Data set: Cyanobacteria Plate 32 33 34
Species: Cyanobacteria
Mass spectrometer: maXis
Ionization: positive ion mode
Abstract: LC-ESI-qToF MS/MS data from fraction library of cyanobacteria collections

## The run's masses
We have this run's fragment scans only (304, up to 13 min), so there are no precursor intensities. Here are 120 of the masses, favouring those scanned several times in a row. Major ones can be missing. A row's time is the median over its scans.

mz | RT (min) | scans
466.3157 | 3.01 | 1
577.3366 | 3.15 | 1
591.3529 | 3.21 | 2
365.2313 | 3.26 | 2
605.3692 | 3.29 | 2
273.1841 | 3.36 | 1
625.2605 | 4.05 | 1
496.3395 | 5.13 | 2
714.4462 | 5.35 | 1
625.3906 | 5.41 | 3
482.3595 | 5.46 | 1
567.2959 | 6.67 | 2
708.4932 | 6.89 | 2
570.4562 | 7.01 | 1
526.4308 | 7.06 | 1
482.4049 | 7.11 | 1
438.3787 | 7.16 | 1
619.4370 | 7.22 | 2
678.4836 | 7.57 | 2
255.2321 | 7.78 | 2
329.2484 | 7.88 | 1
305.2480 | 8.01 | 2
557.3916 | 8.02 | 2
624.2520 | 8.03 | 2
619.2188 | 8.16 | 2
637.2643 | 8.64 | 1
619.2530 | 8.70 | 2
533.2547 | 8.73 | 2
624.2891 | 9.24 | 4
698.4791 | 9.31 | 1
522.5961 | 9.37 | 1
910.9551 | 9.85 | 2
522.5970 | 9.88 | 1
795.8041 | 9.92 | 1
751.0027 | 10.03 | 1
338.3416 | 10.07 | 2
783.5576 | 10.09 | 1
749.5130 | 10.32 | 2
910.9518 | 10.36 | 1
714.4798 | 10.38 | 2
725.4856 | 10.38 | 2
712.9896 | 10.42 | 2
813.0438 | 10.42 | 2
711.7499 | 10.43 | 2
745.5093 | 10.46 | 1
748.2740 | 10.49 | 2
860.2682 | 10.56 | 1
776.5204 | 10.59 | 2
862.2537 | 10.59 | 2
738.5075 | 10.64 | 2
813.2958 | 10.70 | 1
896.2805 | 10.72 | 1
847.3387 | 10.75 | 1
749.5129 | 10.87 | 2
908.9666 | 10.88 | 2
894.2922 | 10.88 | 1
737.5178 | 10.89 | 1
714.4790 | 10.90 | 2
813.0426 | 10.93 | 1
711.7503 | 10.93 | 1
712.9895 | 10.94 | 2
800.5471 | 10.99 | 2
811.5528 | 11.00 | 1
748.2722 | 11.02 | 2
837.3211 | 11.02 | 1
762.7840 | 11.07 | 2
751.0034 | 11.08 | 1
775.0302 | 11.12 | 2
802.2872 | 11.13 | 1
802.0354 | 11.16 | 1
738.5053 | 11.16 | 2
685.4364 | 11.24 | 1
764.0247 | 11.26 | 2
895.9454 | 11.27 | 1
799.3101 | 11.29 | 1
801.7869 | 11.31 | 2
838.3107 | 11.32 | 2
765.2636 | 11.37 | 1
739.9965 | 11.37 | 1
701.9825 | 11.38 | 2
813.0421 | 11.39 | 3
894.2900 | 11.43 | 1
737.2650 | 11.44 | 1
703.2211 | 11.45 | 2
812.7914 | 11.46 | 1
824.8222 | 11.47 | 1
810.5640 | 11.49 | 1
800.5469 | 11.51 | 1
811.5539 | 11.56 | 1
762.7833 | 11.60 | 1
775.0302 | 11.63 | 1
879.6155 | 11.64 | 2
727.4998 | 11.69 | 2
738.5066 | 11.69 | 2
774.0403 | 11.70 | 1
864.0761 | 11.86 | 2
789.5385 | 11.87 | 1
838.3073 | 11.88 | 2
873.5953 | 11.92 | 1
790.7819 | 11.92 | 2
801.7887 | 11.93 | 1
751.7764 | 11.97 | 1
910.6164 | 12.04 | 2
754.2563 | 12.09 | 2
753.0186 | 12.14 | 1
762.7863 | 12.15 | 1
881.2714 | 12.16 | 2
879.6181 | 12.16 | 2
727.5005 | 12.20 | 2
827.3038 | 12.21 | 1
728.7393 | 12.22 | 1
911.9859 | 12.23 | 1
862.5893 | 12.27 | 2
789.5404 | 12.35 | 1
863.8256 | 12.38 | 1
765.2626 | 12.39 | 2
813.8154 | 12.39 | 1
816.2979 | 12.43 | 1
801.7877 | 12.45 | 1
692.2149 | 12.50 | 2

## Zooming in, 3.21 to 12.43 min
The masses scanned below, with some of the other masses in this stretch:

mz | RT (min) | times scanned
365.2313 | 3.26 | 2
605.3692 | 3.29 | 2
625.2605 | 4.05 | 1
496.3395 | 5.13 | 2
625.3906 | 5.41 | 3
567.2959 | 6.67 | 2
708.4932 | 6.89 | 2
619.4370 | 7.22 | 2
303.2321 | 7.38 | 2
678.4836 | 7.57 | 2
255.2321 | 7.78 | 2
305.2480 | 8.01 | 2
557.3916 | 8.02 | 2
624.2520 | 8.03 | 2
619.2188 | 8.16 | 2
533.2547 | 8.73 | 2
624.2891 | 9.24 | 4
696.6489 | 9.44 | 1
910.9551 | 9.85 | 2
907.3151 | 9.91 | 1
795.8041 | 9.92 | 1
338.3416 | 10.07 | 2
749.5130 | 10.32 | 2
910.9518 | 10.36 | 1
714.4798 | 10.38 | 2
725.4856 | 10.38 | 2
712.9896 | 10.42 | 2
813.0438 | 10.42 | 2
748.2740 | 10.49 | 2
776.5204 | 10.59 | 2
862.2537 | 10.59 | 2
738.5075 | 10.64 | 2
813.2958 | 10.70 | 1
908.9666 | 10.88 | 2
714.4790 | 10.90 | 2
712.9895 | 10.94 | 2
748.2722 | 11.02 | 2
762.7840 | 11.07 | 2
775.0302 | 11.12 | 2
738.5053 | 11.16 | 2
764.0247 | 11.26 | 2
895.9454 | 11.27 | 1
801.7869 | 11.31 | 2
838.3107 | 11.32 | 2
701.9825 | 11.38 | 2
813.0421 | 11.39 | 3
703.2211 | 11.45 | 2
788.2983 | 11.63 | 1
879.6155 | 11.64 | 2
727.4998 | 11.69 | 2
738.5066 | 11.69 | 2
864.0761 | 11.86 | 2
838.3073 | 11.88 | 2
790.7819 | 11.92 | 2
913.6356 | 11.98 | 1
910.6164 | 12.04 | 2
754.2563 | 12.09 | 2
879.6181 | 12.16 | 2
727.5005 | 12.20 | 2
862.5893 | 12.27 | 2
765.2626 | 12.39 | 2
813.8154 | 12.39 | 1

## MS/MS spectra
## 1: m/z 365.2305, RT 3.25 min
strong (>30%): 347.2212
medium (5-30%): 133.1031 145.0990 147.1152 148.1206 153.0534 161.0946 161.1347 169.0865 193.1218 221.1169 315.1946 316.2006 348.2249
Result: Ion formula probably C21H33O5+. This ion alone may not settle the call.

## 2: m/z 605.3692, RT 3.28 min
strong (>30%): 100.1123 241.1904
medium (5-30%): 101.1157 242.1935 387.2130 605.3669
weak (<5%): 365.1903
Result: Peaks explained: 241.1904 C13H25N2O2+, 100.1123 C6H14N+. [M+H]+ of C35H48N4O5; probably Belamide A, COC1=CC(=O)N(C(=O)C(Cc2ccccc2)N(C)C(=O)C(C(C)C)N(C)C(=O)C(C(C)C)N(C)C)C1Cc1ccccc1 or a near isomer.

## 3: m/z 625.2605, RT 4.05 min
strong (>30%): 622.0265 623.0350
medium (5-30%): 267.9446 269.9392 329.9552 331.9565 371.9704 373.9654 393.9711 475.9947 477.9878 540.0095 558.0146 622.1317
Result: Ion formula probably C36H37N2O8+. Much of the strong signal is not assigned to this ion.

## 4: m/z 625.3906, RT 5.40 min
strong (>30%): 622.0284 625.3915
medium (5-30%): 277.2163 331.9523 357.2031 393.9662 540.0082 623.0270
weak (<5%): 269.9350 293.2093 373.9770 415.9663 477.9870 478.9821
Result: Ion formula probably C34H57O10+. The call may need more than this one scan. Much of the strong signal is not assigned to this ion.

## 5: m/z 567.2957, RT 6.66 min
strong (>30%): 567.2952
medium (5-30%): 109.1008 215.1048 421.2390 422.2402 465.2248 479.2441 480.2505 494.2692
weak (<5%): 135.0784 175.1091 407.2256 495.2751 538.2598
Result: Fragments: 494.2692 C33H36NO3+, 480.2505 C32H34NO3+, 479.2441 C30H31N4O2+. Ion C34H39N4O4+, likely [M+H]+ of C34H38N4O4; structure open. Likely class: Tetrapyrroles and derivatives.

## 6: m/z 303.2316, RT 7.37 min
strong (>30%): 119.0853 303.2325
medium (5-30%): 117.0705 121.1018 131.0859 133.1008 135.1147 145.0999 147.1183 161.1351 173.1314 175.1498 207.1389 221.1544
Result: Assigned ions: 207.1389 C13H19O2+, 133.1008 C10H13+, 121.1018 C9H13+, 119.0853 C9H11+. The ion is C20H31O2+.

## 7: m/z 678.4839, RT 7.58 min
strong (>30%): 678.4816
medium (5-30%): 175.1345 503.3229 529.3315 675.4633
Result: Ion formula probably C37H70NNaO6P+. A better scan would help confirm this.

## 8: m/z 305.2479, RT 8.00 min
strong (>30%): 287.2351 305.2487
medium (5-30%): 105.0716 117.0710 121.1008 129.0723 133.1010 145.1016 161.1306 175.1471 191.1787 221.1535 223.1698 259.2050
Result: Fragment formulas: 287.2351 C20H31O+, 121.1008 C9H13+. A weak lead: FA 20:4, C20H32O2, [M+H]+.

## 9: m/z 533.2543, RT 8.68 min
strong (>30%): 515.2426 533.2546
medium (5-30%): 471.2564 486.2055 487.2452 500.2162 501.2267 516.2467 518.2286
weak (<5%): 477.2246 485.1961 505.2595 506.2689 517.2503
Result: Fragments: 515.2426 C33H31N4O2+, 501.2267 C32H29N4O2+, 485.1961 C31H25N4O2+, 471.2564 C32H31N4+. Ion formula probably C33H33N4O3+.

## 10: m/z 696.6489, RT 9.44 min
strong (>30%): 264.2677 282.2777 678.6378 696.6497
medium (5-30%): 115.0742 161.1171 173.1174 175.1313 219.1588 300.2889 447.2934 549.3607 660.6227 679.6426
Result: Assigned product ions: 678.6378 C43H84NO4+, 300.2889 C18H38NO2+, 282.2777 C18H36NO+, 264.2677 C18H34N+, 219.1588 C11H23O4+, 115.0742 C6H11O2+. Ion C43H86NO5+, likely [M+H]+ of C43H85NO5; structure open.

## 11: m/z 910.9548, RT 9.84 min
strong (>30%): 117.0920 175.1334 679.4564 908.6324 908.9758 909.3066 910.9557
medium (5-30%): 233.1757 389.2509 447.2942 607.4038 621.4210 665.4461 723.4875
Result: Fragments with one fitting formula: 117.0920 C6H13O2+.

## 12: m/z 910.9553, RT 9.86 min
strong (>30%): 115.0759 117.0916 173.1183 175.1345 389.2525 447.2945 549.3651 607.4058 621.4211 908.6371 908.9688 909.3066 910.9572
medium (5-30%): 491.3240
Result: Fragments with one fitting formula: 117.0916 C6H13O2+, 115.0759 C6H11O2+.

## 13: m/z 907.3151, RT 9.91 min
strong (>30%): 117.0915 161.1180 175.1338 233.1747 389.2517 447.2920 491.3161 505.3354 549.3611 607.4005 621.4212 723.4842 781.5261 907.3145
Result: Fragments with one fitting formula: 117.0915 C6H13O2+.

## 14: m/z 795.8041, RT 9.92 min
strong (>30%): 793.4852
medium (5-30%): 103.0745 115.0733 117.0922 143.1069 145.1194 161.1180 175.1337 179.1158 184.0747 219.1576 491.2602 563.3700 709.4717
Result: Fragments with one fitting formula: 143.1069 C8H15O2+.

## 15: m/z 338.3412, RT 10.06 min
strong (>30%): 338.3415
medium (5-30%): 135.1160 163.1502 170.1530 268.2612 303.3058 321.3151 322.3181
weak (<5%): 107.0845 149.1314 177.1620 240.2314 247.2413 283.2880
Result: Peaks explained: 321.3151 C22H41O+, 303.3058 C22H39+, 240.2314 C15H30NO+, 170.1530 C10H20NO+, 149.1314 C11H17+, 135.1160 C10H15+. Likely the lipid FA 22:1 amide (C22H43NO, [M+H]+).

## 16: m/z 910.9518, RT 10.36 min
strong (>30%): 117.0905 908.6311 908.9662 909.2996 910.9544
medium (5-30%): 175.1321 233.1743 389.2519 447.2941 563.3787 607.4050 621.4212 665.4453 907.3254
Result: No annotation.

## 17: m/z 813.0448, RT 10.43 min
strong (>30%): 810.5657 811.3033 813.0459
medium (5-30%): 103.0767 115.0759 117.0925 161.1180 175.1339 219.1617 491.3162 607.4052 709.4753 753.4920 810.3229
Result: Fragments with one fitting formula: 115.0759 C6H11O2+.

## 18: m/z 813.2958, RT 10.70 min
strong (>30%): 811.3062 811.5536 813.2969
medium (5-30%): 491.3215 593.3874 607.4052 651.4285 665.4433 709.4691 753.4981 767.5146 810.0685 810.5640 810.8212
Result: No annotation.

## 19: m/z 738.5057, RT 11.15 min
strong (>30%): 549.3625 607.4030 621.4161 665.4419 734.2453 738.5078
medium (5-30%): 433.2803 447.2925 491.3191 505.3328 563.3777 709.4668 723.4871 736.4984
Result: No annotation.

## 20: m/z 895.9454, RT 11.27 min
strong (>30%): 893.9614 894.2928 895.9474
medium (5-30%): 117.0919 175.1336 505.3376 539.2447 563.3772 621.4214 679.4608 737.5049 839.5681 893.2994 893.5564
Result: Fragments with one fitting formula: 117.0919 C6H13O2+.

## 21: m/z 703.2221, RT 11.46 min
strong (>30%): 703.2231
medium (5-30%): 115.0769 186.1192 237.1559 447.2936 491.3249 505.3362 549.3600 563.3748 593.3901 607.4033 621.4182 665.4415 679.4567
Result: Ion formula probably C32H40NaO16+. A better scan would help confirm this.

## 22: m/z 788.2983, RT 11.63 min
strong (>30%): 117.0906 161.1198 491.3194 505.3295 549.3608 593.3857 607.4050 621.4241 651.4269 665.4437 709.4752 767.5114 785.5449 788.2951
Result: Ion formula probably C35H50NO19+. Much of the strong signal is not assigned to this ion.

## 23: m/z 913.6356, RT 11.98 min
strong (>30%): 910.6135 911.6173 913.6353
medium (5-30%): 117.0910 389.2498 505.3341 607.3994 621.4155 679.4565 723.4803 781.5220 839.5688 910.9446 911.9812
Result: Not annotated.

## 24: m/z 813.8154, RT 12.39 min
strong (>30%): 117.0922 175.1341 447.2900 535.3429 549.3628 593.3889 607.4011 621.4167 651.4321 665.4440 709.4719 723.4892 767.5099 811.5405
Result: Ion formula probably C52H106N2NaO2+. This ion alone may not settle the call. Much of the strong signal is not assigned to this ion.

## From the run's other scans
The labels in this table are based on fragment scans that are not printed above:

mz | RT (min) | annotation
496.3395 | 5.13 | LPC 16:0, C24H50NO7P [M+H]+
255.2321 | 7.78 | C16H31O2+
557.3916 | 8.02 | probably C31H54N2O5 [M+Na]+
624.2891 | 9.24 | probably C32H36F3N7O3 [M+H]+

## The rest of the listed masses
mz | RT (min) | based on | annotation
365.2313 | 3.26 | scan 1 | tentatively C21H33O5+
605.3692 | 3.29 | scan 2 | likely Belamide A or an isomer, C35H48N4O5 [M+H]+
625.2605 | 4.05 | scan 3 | tentatively C36H37N2O8+ (the spectrum may be mixed)
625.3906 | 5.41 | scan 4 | tentatively C34H57O10+ (the spectrum may be mixed)
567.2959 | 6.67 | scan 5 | probably C34H38N4O4 [M+H]+
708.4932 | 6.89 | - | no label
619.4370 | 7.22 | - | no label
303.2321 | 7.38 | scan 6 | probably C20H31O2+
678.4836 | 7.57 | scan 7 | tentatively C37H70NNaO6P+
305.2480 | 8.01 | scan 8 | tentatively FA 20:4, C20H32O2 [M+H]+
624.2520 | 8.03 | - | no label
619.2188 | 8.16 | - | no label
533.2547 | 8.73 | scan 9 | tentatively C33H33N4O3+
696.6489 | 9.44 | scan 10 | probably C43H85NO5 [M+H]+
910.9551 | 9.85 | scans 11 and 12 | no label
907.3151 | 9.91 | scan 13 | no label
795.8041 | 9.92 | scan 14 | no label
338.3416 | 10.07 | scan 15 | likely FA 22:1 amide, C22H43NO [M+H]+, usually a lab contaminant
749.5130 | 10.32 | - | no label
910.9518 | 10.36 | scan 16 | no label
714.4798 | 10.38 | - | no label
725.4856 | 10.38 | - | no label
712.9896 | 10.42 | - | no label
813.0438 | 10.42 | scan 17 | no label
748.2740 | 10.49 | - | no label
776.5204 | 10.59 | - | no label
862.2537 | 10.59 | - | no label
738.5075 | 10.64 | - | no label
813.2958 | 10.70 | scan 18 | no label
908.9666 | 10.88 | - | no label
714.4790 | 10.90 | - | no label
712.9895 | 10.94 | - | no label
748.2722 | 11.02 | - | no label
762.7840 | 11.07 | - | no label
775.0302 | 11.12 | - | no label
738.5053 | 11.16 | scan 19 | no label
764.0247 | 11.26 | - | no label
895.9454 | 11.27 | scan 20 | no label
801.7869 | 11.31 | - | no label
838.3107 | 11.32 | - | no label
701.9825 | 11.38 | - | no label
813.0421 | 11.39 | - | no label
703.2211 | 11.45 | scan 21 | tentatively C32H40NaO16+
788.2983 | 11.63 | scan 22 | tentatively C35H50NO19+ (the spectrum may be mixed)
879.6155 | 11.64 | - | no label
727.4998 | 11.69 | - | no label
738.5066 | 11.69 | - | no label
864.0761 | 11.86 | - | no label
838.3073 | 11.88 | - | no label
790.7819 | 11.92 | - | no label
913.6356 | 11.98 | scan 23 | no label
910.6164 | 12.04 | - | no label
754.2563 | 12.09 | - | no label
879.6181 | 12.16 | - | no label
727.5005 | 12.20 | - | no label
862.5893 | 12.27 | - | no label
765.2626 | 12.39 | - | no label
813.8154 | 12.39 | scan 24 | tentatively C52H106N2NaO2+ (the spectrum may be mixed)